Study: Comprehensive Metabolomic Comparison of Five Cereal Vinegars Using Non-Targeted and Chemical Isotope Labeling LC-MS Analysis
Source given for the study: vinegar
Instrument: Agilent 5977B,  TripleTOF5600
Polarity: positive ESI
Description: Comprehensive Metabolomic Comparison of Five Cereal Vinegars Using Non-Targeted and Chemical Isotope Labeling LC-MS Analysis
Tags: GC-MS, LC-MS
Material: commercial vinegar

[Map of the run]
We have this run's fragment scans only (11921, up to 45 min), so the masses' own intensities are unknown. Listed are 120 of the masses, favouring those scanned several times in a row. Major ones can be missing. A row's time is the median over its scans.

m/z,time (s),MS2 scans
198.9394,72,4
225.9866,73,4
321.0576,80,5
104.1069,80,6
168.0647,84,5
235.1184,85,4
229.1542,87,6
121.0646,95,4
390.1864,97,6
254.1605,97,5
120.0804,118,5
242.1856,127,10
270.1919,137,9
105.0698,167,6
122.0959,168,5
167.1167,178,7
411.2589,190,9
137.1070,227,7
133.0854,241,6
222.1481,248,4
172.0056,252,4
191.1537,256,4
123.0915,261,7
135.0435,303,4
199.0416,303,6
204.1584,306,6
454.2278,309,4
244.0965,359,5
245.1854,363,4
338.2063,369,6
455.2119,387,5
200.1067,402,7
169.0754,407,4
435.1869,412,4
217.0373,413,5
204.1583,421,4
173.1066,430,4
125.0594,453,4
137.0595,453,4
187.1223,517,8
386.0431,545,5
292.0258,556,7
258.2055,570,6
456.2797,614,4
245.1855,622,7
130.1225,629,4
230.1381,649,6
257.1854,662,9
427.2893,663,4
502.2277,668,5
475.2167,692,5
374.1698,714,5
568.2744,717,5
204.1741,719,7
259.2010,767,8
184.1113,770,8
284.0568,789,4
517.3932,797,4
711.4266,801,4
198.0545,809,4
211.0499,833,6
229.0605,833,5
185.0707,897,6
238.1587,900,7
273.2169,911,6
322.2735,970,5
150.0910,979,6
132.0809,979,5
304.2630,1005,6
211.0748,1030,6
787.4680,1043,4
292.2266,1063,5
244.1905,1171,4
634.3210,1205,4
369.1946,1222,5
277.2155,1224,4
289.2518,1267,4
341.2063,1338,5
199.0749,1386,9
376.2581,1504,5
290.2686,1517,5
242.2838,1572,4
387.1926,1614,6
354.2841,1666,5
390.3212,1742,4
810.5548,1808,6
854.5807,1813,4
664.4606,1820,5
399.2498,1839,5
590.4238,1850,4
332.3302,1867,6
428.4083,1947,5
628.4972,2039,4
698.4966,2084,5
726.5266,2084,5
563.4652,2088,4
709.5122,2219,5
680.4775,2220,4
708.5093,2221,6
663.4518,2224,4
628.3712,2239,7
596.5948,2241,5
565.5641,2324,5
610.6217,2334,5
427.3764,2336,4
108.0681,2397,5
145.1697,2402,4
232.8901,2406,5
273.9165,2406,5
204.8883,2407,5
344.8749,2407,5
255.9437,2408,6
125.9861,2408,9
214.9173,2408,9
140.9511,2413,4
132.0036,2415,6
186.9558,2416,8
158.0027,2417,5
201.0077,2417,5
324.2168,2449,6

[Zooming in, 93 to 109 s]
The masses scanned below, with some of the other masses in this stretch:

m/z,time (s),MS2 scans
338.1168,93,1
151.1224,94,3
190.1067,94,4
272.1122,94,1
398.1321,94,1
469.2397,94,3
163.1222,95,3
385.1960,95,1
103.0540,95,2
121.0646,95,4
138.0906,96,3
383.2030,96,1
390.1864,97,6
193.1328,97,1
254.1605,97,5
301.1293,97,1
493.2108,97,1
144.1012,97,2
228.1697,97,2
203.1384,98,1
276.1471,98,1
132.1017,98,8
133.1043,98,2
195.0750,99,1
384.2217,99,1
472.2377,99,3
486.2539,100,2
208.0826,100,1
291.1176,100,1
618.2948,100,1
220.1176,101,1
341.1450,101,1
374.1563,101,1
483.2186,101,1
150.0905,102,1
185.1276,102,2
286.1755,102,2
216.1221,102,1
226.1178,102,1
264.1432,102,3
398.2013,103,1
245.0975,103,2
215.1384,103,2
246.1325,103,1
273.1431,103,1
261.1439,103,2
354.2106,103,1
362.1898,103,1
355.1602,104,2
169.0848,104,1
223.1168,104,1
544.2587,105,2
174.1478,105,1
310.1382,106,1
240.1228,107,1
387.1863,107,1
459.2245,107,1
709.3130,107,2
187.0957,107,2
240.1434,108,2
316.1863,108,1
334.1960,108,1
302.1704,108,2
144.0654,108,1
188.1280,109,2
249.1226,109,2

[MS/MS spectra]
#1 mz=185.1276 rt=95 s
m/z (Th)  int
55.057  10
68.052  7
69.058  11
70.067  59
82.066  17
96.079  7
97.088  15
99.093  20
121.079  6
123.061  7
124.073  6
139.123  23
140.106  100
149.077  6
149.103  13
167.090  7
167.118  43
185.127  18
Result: Likely formula C9H16N2O2 ([M+H]+, ion C9H17N2O2+).
Peaks: 185.127 precursor; 167.118 C9H15N2O+ (H2O lost); 140.106 C8H14NO+ (CH3NO lost); 139.123 C8H15N2+ (CH2O2 lost); 99.093 C5H11N2+ (C4H6O2 lost); 82.066 C5H8N+ (C4H9NO2 lost)

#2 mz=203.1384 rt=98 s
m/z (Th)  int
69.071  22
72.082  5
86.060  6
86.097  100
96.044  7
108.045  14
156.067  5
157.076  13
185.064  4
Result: Ion formula probably C9H19N2O3+. The call may need more than this one scan.
Chance of each structure for C9H18N2O3 [M+H]+: Ala-Ile, CCC(C)C(NC(=O)C(C)N)C(=O)O, p=13%; none of these, p=87%
Peaks: 108.045 C6H6NO+; 96.044 C5H6NO+; 86.097 C5H12N+ (C4H7NO3 lost); 86.060 C4H8NO+ (C5H11NO2 lost); 72.082 C4H10N+ (C5H9NO3 lost)

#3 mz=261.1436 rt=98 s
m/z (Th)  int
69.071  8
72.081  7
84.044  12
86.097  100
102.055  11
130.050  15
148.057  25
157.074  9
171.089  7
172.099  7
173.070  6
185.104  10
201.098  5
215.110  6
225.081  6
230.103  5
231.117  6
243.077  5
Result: Likely formula C11H20N2O5 ([M+H]+, ion C11H21N2O5+).
Chance of each structure for C11H20N2O5 [M+H]+: Isoleucylglutamate, CCC(C)C(N)C(=O)NC(CCC(=O)O)C(=O)O, p=20%; Leu-Glu, CC(C)CC(N)C(=O)NC(CCC(=O)O)C(=O)O, p=4%; none of these, p=76%
Peaks: 230.103 C10H16NO5+ (CH5N lost); 173.070 C10H9N2O+; 130.050 C5H8NO3+ (C6H13NO2 lost); 102.055 C4H8NO2+ (C7H13NO3 lost); 86.097 C5H12N+ (C6H9NO5 lost); 84.044 C4H6NO+ (C7H15NO4 lost); 72.081 C4H10N+ (C7H11NO5 lost)

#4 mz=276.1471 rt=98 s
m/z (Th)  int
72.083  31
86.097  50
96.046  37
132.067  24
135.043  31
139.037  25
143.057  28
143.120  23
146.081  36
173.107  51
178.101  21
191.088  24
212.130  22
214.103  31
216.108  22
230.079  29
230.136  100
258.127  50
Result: By mass alone: 86.097 C5H12N+. Possible markers: 86.097 (leucine or isoleucine immonium).

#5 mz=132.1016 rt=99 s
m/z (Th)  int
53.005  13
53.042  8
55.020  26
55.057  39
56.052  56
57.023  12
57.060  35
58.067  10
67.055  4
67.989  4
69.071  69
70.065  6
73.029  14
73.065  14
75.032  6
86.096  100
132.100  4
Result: Ion formula probably C6H14NO2+. The call may need more than this one scan.
Chance of each structure for C6H13NO2 [M+H]+: Isoleucine, CCC(C)C(N)C(=O)O, p=41%; none of these, p=59%
Peaks: 86.096 C5H12N+ (CH2O2 lost); 73.065 C4H9O+ (C2H5NO lost); 73.029 C3H5O2+ (C3H9N lost); 70.065 C4H8N+ (C2H6O2 lost); 69.071 C5H9+ (CH5NO2 lost); 67.055 C5H7+

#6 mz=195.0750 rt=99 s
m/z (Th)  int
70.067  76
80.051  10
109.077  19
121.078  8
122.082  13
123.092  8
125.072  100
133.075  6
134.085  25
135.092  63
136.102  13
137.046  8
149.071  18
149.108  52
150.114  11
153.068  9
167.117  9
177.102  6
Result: Ion formula probably C9H11N2O3+. Another ion of the same compound would help confirm this.
Peaks: 149.071 C8H9N2O+ (CH2O2 lost); 125.072 C6H9N2O+ (C3H2O2 lost); 123.092 C7H11N2+ (C2O3 lost); 109.077 C6H9N2+ (C3H2O3 lost)

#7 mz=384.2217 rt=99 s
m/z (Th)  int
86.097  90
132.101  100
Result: By mass alone: 86.097 C5H12N+. Possible markers: 86.097 (leucine or isoleucine immonium). Formula candidates: C20H34NO4S+ 0.16.

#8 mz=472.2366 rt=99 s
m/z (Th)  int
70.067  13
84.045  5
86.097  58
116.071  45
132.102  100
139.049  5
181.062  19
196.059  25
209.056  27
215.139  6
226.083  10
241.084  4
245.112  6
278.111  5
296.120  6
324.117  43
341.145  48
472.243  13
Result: Likely formula C20H33N5O8 ([M+H]+, ion C20H34N5O8+).
Peaks: 472.243 precursor; 341.145 C14H21N4O6+ (C6H13NO2 lost); 324.117 C9H18N5O8+ (C11H16 lost); 296.120 C8H18N5O7+ (C12H16O lost); 226.083 C9H12N3O4+; 215.139 C10H19N2O3+; 209.056 C9H9N2O4+; 181.062 C8H9N2O3+; 132.102 C6H14NO2+; 116.071 C5H10NO2+; 86.097 C5H12N+; 84.045 C4H6NO+

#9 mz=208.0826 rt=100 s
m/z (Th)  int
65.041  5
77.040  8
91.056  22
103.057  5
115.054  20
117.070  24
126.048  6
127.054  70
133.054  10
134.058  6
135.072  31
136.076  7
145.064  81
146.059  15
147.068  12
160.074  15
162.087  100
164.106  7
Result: By mass alone: 117.070 C9H9+.

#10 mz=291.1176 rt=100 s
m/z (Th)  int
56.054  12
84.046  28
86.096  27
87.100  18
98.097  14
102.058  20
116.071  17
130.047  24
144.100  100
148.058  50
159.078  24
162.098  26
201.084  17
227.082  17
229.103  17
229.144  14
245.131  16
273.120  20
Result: Precursor loses C5H8O4 to 159.078. By mass alone: 116.071 C5H10NO2+, 98.097 C6H12N+, 86.096 C5H12N+. Possible markers: 86.096 (leucine or isoleucine immonium).

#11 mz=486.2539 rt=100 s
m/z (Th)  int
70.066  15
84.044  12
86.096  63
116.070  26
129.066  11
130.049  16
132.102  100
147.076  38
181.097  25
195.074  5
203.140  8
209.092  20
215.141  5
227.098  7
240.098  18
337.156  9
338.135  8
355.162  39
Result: Likely formula C21H35N5O8 ([M+H]+, ion C21H36N5O8+).
Peaks: 355.162 C15H23N4O6+ (C6H13NO2 lost); 338.135 C15H20N3O6+ (C6H16N2O2 lost); 337.156 C20H21N2O3+; 240.098 C10H14N3O4+; 227.098 C5H15N4O6+; 215.141 C10H19N2O3+; 209.092 C10H13N2O3+; 203.140 C9H19N2O3+; 181.097 C9H13N2O2+; 147.076 C5H11N2O3+; 132.102 C6H14NO2+; 130.049 C5H8NO3+; 129.066 C5H9N2O2+; 116.070 C5H10NO2+; 86.096 C5H12N+; 84.044 C4H6NO+

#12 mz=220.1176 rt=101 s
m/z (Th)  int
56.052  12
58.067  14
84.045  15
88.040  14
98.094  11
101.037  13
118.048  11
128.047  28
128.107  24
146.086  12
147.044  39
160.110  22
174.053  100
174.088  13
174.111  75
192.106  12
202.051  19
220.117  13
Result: Likely formula C9H17NO5 ([M+H]+, ion C9H18NO5+).
Peaks: 220.117 precursor; 128.107 C7H14NO+ (C2H4O4 lost); 88.040 C3H6NO2+ (C6H12O3 lost); 84.045 C4H6NO+ (C5H12O4 lost)

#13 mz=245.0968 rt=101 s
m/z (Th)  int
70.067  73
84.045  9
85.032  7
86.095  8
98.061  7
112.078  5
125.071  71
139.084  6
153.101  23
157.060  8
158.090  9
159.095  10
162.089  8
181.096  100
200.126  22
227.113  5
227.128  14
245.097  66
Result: By mass alone: 125.071 C6H9N2O+, 98.061 C5H8NO+, 84.045 C4H6NO+.

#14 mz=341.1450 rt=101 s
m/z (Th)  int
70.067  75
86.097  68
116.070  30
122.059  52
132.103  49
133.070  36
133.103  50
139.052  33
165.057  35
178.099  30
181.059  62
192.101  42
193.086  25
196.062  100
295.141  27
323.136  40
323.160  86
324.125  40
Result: Precursor loses H2O to 323.136, CH2O2 to 295.141. By mass alone: 116.070 C5H10NO2+, 86.097 C5H12N+. Possible markers: 86.097 (leucine or isoleucine immonium).

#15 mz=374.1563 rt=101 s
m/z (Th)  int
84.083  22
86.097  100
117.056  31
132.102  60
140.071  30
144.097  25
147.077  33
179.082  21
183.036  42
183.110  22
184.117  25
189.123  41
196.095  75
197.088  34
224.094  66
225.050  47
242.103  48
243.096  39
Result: By mass alone: 86.097 C5H12N+. Possible markers: 86.097 (leucine or isoleucine immonium).

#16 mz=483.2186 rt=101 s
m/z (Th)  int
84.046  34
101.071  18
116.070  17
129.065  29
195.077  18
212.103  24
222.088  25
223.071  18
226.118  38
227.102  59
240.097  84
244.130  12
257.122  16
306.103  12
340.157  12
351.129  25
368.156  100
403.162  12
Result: Likely formula C20H30N6O8 ([M+H]+, ion C20H31N6O8+).
Chance of each structure for C20H30N6O8 [M+H]+: NC(=O)CCC(NC(=O)C1CCC(=O)N1)C(=O)NC(CCC(N)=O)C(=O)N1CCCC1C(=O)O (in silico), p=20%; none of these, p=80%
Peaks: 403.162 C19H23N4O6+; 368.156 C15H22N5O6+ (C5H9NO2 lost); 351.129 C15H19N4O6+ (C5H12N2O2 lost); 306.103 C9H16N5O7+ (C11H15NO lost); 244.130 C10H18N3O4+; 226.118 C10H16N3O3+; 223.071 C10H11N2O4+; 222.088 C10H12N3O3+; 212.103 C9H14N3O3+; 195.077 C9H11N2O3+; 129.065 C5H9N2O2+; 116.070 C5H10NO2+; 101.071 C4H9N2O+

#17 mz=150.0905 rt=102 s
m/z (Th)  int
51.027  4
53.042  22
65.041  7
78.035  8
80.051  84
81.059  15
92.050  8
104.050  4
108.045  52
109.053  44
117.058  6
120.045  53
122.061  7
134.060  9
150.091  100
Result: Ion formula C9H12NO+; adduct and structure open.
Peaks: 150.091 precursor; 134.060 C8H8NO+ (CH4 lost); 122.061 C7H8NO+ (C2H4 lost); 120.045 C7H6NO+ (C2H6 lost); 109.053 C6H7NO+•; 108.045 C6H6NO+ (C3H6 lost); 104.050 C7H6N+ (C2H6O lost); 92.050 C6H6N+ (C3H6O lost)

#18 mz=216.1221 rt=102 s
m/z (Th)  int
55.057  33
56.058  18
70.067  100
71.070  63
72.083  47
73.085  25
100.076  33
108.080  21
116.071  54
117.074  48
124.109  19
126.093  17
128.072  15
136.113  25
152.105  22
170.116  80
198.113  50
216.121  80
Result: Precursor loses H2O to 198.113, CH2O2 to 170.116. By mass alone: 136.113 C9H14N+, 116.071 C5H10NO2+.

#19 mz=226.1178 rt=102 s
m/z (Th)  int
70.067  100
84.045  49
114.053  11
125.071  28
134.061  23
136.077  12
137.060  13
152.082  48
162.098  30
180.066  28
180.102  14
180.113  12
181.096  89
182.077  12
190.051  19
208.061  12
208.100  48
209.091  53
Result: Precursor loses NH3 to 209.091, CH3NO to 181.096, CH2O2 to 180.113. By mass alone: 125.071 C6H9N2O+, 84.045 C4H6NO+. Possible markers: 84.045 (glutamate or glutamine fragment).

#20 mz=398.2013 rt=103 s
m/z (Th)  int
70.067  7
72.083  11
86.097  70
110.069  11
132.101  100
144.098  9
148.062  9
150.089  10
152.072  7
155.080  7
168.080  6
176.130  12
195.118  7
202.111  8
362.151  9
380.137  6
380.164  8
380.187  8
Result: By mass alone: 152.072 C8H10NO2+, 86.097 C5H12N+. Possible markers: 86.097 (leucine or isoleucine immonium).

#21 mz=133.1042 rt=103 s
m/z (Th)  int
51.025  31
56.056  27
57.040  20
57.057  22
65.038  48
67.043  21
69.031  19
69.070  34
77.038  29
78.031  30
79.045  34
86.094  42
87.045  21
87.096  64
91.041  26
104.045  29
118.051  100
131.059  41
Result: Ion formula probably C7H17S+.

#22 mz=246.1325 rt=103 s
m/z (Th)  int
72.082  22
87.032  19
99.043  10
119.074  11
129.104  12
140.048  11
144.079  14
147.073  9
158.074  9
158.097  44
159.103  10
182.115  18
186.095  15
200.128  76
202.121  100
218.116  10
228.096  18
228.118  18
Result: Ion formula probably C11H20NO5+. Class: Carboxylic acids and derivatives.
Peaks: 200.128 C10H18NO3+ (CH2O2 lost); 140.048 C7H8O3+•; 119.074 C8H9N+•; 99.043 C5H7O2+ (C6H13NO3 lost); 72.082 C4H10N+ (C7H10O5 lost)

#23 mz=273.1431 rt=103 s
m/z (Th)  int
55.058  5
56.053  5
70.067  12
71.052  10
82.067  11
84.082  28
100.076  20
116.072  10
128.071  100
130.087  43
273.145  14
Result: Likely formula C12H20N2O5 ([M+H]+, ion C12H21N2O5+). Class: Carboxylic acids and derivatives.
Peaks: 273.145 precursor; 130.087 C6H12NO2+ (C6H9NO3 lost); 128.071 C6H10NO2+ (C6H11NO3 lost); 116.072 C5H10NO2+ (C7H11NO3 lost); 100.076 C5H10NO+ (C7H11NO4 lost); 84.082 C5H10N+ (C7H11NO5 lost)

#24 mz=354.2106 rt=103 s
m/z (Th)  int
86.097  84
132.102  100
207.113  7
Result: By mass alone: 86.097 C5H12N+. Possible markers: 86.097 (leucine or isoleucine immonium). Formula candidates: C15H32NO8+ 0.62; C19H32NO3S+ 0.13.

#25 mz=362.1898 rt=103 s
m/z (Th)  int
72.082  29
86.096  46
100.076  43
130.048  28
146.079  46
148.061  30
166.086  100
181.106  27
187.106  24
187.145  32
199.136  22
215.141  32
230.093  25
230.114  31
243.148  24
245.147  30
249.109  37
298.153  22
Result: Ion formula probably C15H28N3O7+. This scan alone may not settle the call.
Chance of each structure for C15H27N3O7 [M+H]+: Leu-Glu-Thr, CC(C)CC(N)C(=O)NC(CCC(=O)O)C(=O)NC(C(=O)O)C(C)O, p=13%; Ile-Glu-Thr, CCC(C)C(N)C(=O)NC(CCC(=O)O)C(=O)NC(C(=O)O)C(C)O, p=11%; none of these, p=76%
Peaks: 298.153 C14H22N2O5+•; 249.109 C9H17N2O6+ (C6H11NO lost); 230.114 C9H16N3O4+ (C6H12O3 lost); 230.093 C12H12N3O2+; 215.141 C10H19N2O3+ (C5H9NO4 lost); 199.136 C14H17N+•; 187.145 C9H19N2O2+ (C6H9NO5 lost); 166.086 C9H12NO2+ (C6H16N2O5 lost); 148.061 C5H10NO4+; 100.076 C5H10NO+; 86.096 C5H12N+

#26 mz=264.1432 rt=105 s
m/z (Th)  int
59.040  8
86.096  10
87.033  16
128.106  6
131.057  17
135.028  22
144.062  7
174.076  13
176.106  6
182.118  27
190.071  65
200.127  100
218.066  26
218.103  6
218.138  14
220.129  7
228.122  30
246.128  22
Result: Likely formula C11H21NO6 ([M+H]+, ion C11H22NO6+).
Chance of each structure for C11H21NO6 [M+H]+: CC(C)CC(NCC(=O)C(O)C(O)CO)C(=O)O, p=19%; CC(C)CC(NCC1(O)OCC(O)C1O)C(=O)O (in silico), p=16%; none of these, p=65%
Peaks: 228.122 C11H18NO4+ (2 H2O lost); 218.138 C10H20NO4+ (CH2O2 lost); 218.103 C9H16NO5+ (C2H6O lost); 190.071 C7H12NO5+ (C4H10O lost); 182.118 C10H16NO2+; 174.076 C7H12NO4+ (C4H10O2 lost); 135.028 C4H7O5+ (C7H15NO lost); 128.106 C7H14NO+ (C4H8O5 lost); 86.096 C5H12N+ (C6H10O6 lost)

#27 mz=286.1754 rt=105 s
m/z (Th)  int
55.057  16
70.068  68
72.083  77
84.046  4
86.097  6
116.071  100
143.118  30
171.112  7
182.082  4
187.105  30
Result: Ion formula C13H24N3O4+; adduct and structure open. This scan alone may not settle the call. Much of the strong signal is not assigned to this ion.

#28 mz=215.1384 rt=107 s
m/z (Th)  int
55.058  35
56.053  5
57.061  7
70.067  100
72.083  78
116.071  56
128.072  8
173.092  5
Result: Ion formula C10H19N2O3+; adduct and structure open. This scan alone may not settle the call. Much of the strong signal is not assigned to this ion.

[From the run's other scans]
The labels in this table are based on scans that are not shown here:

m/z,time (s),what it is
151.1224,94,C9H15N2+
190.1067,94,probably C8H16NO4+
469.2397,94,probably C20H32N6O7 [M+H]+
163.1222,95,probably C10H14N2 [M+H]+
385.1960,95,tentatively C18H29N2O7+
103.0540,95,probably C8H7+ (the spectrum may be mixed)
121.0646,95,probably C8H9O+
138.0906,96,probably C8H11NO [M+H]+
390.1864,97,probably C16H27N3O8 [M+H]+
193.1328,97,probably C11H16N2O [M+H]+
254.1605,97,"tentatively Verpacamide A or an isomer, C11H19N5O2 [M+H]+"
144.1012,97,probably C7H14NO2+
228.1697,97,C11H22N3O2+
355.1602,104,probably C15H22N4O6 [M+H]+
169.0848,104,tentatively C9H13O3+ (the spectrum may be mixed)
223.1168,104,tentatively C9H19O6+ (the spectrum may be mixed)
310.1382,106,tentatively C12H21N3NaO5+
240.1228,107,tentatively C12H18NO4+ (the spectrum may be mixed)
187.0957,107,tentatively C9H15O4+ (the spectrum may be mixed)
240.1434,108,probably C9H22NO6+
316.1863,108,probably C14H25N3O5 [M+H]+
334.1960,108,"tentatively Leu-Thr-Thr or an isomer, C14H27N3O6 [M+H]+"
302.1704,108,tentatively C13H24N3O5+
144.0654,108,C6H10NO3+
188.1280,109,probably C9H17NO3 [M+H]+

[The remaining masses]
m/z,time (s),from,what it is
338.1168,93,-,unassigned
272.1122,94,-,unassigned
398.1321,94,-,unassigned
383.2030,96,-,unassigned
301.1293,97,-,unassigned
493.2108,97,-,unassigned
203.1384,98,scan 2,tentatively C9H19N2O3+
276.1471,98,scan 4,unassigned
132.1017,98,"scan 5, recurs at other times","tentatively C6H14NO2+ (perhaps background, or a peak's tail)"
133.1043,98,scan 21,tentatively C7H17S+
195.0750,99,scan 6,tentatively C9H11N2O3+
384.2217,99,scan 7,unassigned
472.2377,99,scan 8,probably C20H33N5O8 [M+H]+
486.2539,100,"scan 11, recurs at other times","probably C21H35N5O8 [M+H]+ (perhaps background, or a peak's tail)"
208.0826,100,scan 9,unassigned
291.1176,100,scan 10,unassigned
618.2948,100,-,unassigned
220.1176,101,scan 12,probably C9H17NO5 [M+H]+
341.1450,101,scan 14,unassigned
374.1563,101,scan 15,unassigned
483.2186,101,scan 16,probably C20H30N6O8 [M+H]+
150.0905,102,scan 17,C9H12NO+
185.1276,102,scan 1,probably C9H16N2O2 [M+H]+
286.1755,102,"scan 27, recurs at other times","probably C13H24N3O4+ (the spectrum may be mixed) (perhaps background, or a peak's tail)"
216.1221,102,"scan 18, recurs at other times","unassigned (perhaps background, or a peak's tail)"
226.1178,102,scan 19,unassigned
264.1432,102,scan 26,probably C11H21NO6 [M+H]+
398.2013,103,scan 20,unassigned
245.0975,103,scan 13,unassigned
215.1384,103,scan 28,probably C10H19N2O3+ (the spectrum may be mixed)
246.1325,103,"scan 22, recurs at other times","tentatively C11H20NO5+ (perhaps background, or a peak's tail)"
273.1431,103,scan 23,probably C12H20N2O5 [M+H]+
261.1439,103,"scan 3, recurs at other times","probably C11H20N2O5 [M+H]+ (perhaps background, or a peak's tail)"
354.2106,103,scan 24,unassigned
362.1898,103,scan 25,tentatively C15H28N3O7+
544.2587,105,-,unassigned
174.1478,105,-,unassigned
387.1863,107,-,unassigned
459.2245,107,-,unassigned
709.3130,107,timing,probably [2M+H]+ of the molecule that gives 355.1602 (C15H22N4O6)
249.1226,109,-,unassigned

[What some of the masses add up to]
- At 104 s, 2 masses probably come from one molecule, C15H22N4O6: 355.1602 [M+H]+ and 709.3130 [2M+H]+.